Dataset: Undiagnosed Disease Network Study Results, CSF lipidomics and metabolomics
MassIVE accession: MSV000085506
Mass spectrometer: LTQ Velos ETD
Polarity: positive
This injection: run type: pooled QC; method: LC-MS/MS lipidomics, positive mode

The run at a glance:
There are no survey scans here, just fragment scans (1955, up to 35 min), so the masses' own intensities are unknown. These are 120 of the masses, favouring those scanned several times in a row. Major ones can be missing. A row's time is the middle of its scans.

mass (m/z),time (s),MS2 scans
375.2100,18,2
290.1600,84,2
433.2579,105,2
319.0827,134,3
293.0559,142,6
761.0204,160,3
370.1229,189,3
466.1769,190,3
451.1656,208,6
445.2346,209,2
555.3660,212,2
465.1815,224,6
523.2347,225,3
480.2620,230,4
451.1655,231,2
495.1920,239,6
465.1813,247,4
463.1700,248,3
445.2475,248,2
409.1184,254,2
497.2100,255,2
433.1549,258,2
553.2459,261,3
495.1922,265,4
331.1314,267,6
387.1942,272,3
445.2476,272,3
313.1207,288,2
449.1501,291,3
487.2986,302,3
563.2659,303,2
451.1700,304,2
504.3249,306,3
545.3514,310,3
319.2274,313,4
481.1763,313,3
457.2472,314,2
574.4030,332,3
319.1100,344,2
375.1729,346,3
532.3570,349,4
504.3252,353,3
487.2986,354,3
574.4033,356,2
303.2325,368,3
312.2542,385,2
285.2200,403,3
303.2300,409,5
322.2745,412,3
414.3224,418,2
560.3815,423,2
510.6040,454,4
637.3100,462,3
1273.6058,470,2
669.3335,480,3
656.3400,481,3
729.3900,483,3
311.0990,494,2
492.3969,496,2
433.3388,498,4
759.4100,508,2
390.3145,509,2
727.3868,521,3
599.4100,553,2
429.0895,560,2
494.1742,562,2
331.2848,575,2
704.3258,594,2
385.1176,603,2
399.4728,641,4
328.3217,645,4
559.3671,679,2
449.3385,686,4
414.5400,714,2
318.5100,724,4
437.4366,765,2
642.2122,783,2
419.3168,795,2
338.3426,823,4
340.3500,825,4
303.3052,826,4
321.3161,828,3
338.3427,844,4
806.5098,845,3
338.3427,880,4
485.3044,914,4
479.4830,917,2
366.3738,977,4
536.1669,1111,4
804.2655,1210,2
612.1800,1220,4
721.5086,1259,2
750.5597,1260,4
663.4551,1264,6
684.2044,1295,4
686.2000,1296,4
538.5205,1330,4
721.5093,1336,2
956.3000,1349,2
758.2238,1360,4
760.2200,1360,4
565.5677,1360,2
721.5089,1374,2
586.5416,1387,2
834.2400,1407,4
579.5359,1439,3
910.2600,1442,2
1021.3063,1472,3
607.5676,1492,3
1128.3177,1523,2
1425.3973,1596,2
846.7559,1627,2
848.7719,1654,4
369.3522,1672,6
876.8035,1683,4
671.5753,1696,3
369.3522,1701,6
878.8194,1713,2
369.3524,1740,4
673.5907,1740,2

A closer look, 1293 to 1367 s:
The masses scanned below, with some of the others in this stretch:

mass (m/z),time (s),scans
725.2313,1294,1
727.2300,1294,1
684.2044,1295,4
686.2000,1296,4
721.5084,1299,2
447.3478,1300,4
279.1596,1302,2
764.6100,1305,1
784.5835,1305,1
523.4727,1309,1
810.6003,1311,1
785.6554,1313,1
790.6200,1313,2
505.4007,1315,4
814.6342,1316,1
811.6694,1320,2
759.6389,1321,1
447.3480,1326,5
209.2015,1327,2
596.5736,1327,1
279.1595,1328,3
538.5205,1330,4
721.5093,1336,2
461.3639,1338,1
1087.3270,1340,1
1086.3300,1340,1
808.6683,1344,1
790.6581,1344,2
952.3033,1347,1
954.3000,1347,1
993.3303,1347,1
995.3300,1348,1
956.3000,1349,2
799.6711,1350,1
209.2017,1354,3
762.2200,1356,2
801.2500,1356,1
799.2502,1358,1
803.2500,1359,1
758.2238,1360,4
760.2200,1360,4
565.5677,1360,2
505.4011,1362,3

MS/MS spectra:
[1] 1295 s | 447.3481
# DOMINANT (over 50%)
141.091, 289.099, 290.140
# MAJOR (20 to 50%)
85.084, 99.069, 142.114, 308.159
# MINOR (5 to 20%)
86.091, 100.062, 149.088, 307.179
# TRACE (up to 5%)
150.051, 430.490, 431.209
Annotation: Tentative composition C28H47O4+. Much of the strong signal is not assigned to this ion.

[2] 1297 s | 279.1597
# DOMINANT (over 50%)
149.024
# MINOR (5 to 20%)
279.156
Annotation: Tentatively Dibutyl phthalate, CCCCOC(=O)c1ccccc1C(=O)OCCCC or a related isomer (C16H22O4, [M+H]+). (p = 0.51). Likely class: Benzene and substituted derivatives.
Peaks:
- 149.024 C8H5O3+

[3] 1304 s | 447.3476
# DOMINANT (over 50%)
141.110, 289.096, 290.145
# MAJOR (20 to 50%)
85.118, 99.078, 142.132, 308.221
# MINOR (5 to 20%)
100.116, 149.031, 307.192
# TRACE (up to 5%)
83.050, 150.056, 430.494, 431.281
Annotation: Tentative composition C28H47O4+. Much of the strong signal is not assigned to this ion.

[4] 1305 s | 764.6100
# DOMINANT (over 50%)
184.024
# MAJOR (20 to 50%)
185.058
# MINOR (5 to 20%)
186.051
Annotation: Tentative composition C42H85NO8P+. The selected precursor is its M+2 isotope peak. (p = 0.57)

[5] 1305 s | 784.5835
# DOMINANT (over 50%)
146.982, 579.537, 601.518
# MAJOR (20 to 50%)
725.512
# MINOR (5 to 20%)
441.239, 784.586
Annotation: Tentative composition C42H84NNaO8P+. (p = 0.63). Likely class: Glycerophospholipids.
Peaks:
- 146.982 C2H5NaO4P+
- 441.239 C21H39NaO6P+
- 579.537 C37H71O4+
- 601.518 C37H70NaO4+
- 725.512 C39H75NaO8P+ loss of C3H9N
- 784.586 C42H84NNaO8P+ (precursor)

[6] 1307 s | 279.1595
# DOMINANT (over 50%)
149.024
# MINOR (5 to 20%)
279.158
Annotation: Likely formula C16H22O4 ([M+H]+, ion C16H23O4+). (p = 0.83). Likely class: Benzene and substituted derivatives.
Peaks:
- 149.024 C8H5O3+
- 279.158 C16H23O4+ (precursor)
Structure candidates for C16H22O4 [M+H]+, most likely first:
- Dibutyl phthalate, CCCCOC(=O)c1ccccc1C(=O)OCCCC (0.30)
- Diisobutyl phthalate, CC(C)COC(=O)c1ccccc1C(=O)OCC(C)C (0.05)
- Octyl hydrogen phthalate, CCCCCCCCOC(=O)c1ccccc1C(=O)O (0.04)
- other (0.61)

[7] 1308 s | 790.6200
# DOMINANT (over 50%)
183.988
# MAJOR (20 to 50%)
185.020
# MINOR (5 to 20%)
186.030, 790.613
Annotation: Tentative composition C47H84NO8+.

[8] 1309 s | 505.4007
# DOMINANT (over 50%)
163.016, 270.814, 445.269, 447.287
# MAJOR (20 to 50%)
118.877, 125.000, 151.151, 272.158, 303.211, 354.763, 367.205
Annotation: Tentative composition C30H53N2O4+. A better scan would help confirm this.

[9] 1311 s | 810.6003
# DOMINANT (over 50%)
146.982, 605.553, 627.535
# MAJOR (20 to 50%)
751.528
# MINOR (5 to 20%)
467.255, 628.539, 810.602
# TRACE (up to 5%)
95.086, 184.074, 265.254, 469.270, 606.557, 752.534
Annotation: The ion is C44H86NNaO8P+. A better scan would help confirm this. (p = 0.92).
Peaks:
- 146.982 C2H5NaO4P+
- 467.255 C23H41NaO6P+
- 605.553 C39H73O4+
- 751.528 C41H77NaO8P+ loss of C3H9N
- 810.602 C44H86NNaO8P+ (precursor)

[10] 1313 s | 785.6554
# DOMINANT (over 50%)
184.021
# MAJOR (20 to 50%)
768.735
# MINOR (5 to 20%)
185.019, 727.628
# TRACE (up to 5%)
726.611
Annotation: Tentative composition C45H90N2O6P+. Much of the strong signal is not assigned to this ion.

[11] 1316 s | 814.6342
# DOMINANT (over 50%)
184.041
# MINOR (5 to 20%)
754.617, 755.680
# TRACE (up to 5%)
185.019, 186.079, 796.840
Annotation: The ion is C46H89NO8P+. A better scan would help confirm this. Much of the strong signal is not assigned to this ion.

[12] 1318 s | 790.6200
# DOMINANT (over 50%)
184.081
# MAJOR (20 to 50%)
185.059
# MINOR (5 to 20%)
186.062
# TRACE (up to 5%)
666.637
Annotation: Tentative composition C47H84NO8+. A better scan would help confirm this.

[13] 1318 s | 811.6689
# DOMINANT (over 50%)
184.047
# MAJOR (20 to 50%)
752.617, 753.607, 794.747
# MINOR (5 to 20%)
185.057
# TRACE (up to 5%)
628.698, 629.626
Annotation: Tentative composition C47H92N2O6P+. A better scan would help confirm this.

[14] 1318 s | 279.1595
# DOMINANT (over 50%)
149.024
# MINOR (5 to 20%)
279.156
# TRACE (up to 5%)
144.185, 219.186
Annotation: Likely formula C16H22O4 ([M+H]+, ion C16H23O4+). (p = 0.95). Likely class: Benzene and substituted derivatives.
Peaks:
- 149.024 C8H5O3+
Structure candidates for C16H22O4 [M+H]+, most likely first:
- Dibutyl phthalate, CCCCOC(=O)c1ccccc1C(=O)OCCCC (0.35)
- Diisobutyl phthalate, CC(C)COC(=O)c1ccccc1C(=O)OCC(C)C (0.07)
- Octyl hydrogen phthalate, CCCCCCCCOC(=O)c1ccccc1C(=O)O (0.06)
- other (0.52)

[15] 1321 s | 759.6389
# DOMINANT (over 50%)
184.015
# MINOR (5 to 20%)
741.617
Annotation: Tentative composition C43H88N2O6P+. A better scan would help confirm this.

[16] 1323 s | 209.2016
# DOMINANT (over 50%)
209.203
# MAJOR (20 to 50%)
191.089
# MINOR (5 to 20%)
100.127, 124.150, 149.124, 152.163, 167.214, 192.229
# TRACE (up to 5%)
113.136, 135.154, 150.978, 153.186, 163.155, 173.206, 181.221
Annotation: The ion is C13H25N2+. A better scan would help confirm this.

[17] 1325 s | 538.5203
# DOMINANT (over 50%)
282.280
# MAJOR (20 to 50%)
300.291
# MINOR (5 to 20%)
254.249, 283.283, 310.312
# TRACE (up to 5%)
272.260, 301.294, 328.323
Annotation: Likely formula C34H67NO3 ([M+H]+, ion C34H68NO3+). (p = 0.98). Likely class: Fatty Acyls.
Peaks:
- 254.249 C16H32NO+
- 282.280 C18H36NO+
- 300.291 C18H38NO2+
- 310.312 C20H40NO+
Structure candidates for C34H67NO3 [M+H]+, most likely first:
- 2-(hexadecanoylamino)ethyl hexadecanoate, CCCCCCCCCCCCCCCC(=O)NCCOC(=O)CCCCCCCCCCCCCCC (0.25)
- N-hexadecanoyl-N-(2-hydroxyethyl)hexadecanamide, CCCCCCCCCCCCCCCC(=O)N(CCO)C(=O)CCCCCCCCCCCCCCC (0.06)
- other (0.69)

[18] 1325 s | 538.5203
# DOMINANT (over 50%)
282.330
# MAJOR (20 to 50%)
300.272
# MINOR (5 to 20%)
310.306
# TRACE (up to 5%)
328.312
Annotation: Tentative composition C34H68NO3+. (p = 0.56)

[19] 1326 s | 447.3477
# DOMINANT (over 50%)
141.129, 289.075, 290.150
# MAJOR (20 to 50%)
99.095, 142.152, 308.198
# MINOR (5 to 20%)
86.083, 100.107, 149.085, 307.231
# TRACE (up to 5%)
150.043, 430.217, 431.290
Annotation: Tentative composition C28H47O4+.

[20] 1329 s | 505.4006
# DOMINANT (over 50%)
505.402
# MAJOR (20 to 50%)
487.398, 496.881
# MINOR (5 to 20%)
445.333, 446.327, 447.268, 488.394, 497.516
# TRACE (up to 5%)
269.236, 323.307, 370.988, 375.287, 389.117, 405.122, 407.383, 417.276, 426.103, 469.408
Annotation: Tentative composition C30H53N2O4+. A better scan would help confirm this.

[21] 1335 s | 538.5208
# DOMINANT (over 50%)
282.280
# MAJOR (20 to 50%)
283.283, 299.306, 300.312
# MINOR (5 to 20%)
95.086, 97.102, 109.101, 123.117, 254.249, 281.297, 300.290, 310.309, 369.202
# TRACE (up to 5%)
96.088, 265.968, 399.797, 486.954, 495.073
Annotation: Likely formula C34H67NO3 ([M+H]+, ion C34H68NO3+). (p = 0.91).
Peaks:
- 95.086 C7H11+
- 97.102 C7H13+
- 109.101 C8H13+
- 123.117 C9H15+
- 254.249 C16H32NO+
- 282.280 C18H36NO+
- 300.290 C18H38NO2+

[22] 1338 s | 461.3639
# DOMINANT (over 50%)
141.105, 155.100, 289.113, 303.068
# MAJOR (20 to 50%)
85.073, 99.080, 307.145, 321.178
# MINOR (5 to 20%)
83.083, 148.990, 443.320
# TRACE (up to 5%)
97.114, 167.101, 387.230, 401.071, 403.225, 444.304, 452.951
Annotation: Tentative composition C29H49O4+. A better scan would help confirm this. Much of the strong signal is not assigned to this ion.

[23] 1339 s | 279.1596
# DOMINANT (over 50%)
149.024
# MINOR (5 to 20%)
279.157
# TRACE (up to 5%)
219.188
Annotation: Tentatively Dibutyl phthalate, CCCCOC(=O)c1ccccc1C(=O)OCCCC or a related isomer (C16H22O4, [M+H]+). (p = 0.60). Likely class: Benzene and substituted derivatives.
Peaks:
- 149.024 C8H5O3+
- 279.157 C16H23O4+ (precursor)
Structure candidates for C16H22O4 [M+H]+, most likely first:
- Dibutyl phthalate, CCCCOC(=O)c1ccccc1C(=O)OCCCC (0.39)
- Diisobutyl phthalate, CC(C)COC(=O)c1ccccc1C(=O)OCC(C)C (0.06)
- Octyl hydrogen phthalate, CCCCCCCCOC(=O)c1ccccc1C(=O)O (0.06)
- Butyl isobutyl phthalate, CCCCOC(=O)c1ccccc1C(=O)OCC(C)C (0.04)
- other (0.45)

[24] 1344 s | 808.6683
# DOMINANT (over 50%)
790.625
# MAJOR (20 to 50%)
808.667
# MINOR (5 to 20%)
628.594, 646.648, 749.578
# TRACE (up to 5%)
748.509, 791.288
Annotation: Tentative composition C48H90NO8+. A better scan would help confirm this.

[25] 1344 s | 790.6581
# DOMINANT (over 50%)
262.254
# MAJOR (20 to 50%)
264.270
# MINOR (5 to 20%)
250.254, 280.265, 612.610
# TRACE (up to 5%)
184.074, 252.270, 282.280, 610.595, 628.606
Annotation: A weak lead: HexCer 42:3;O2, C48H89NO8, [M+H-H2O]+. (p = 0.57).
Peaks:
- 250.254 C17H32N+
- 262.254 C18H32N+
- 264.270 C18H34N+
- 280.265 C18H34NO+
- 612.610 C42H78NO+
- 628.606 C42H78NO2+

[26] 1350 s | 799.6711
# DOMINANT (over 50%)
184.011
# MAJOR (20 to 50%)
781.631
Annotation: The ion is C46H92N2O6P+. A better scan would help confirm this.

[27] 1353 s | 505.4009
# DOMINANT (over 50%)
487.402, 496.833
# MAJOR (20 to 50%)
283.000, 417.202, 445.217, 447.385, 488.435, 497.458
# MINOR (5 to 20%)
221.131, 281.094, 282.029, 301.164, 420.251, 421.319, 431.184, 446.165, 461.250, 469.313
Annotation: Tentative composition C30H53N2O4+. A better scan would help confirm this.

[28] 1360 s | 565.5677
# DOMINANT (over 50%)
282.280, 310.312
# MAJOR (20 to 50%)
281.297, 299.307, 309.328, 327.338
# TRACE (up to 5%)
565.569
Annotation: [M+H]+ of C36H72N2O2; probably N-[2-(hexadecanoylamino)ethyl]octadecanamide, CCCCCCCCCCCCCCCCCC(=O)NCCNC(=O)CCCCCCCCCCCCCCC or a near isomer. (p = 0.73). Likely class: Fatty Acyls.
Peaks:
- 281.297 C18H37N2+
- 282.280 C18H36NO+
- 299.307 C18H39N2O+
- 309.328 C20H41N2+
- 310.312 C20H40NO+
- 327.338 C20H43N2O+
- 565.569 C36H73N2O2+ (precursor)

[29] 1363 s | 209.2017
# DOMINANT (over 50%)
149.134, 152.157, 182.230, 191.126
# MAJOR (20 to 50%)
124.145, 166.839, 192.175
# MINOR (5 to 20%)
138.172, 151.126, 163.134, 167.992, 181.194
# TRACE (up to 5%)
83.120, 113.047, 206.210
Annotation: Precursor loses NH3 to 192.175.

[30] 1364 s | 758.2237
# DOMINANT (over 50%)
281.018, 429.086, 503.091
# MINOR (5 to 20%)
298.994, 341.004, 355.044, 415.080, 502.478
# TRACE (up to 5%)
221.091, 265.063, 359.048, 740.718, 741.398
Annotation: Reads as siloxane background ion. A better scan would help confirm this. (p = 0.93)

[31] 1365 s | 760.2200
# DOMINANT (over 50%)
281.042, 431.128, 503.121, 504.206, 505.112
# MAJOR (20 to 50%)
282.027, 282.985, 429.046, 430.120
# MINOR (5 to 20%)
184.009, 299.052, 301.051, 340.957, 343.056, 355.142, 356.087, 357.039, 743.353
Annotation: Reads as siloxane background ion. A better scan would help confirm this. (p = 0.93)

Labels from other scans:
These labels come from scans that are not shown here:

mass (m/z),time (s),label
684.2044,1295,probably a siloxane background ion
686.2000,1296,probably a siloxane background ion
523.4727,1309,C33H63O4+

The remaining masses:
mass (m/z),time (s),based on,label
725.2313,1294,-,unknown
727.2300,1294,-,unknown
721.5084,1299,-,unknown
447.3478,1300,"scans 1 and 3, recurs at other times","tentatively C28H47O4+ (the spectrum may be mixed) (perhaps background, or a peak's tail)"
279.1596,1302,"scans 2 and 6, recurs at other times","tentatively Dibutyl phthalate or an isomer, C16H22O4 [M+H]+, usually a lab contaminant (perhaps background, or a peak's tail)"
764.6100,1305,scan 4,perhaps an isotope peak of C42H85NO8P+
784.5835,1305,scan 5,tentatively C42H84NNaO8P+
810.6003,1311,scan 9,probably C44H86NNaO8P+
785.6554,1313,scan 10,tentatively C45H90N2O6P+ (the spectrum may be mixed)
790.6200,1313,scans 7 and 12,tentatively C47H84NO8+
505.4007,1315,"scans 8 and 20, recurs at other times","tentatively C30H53N2O4+ (perhaps background, or a peak's tail)"
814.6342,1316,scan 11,probably C46H89NO8P+ (the spectrum may be mixed)
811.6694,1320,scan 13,tentatively C47H92N2O6P+
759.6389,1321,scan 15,tentatively C43H88N2O6P+
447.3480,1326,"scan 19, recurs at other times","tentatively C28H47O4+ (perhaps background, or a peak's tail)"
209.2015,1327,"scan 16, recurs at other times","probably C13H25N2+ (perhaps background, or a peak's tail)"
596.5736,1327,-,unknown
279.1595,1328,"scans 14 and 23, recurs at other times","tentatively Dibutyl phthalate or an isomer, C16H22O4 [M+H]+, usually a lab contaminant (perhaps background, or a peak's tail)"
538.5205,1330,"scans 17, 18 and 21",probably C34H67NO3 [M+H]+
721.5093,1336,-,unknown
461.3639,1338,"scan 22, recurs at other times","tentatively C29H49O4+ (the spectrum may be mixed) (perhaps background, or a peak's tail)"
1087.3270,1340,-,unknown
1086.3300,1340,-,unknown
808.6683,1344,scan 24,tentatively C48H90NO8+
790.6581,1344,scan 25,"tentatively HexCer 42:3;O2, C48H89NO8 [M+H-H2O]+"
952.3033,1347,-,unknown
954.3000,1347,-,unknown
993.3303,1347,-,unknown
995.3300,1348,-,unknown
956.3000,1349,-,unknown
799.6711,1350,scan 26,probably C46H92N2O6P+
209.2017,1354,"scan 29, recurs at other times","unknown (perhaps background, or a peak's tail)"
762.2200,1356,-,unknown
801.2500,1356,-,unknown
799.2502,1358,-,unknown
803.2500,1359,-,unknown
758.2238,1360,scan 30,probably a siloxane background ion
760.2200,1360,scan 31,probably a siloxane background ion
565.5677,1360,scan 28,"likely N-[2-(hexadecanoylamino)ethyl]octadecanamide or an isomer, C36H72N2O2 [M+H]+, usually a lab contaminant"
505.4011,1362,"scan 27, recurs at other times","tentatively C30H53N2O4+ (perhaps background, or a peak's tail)"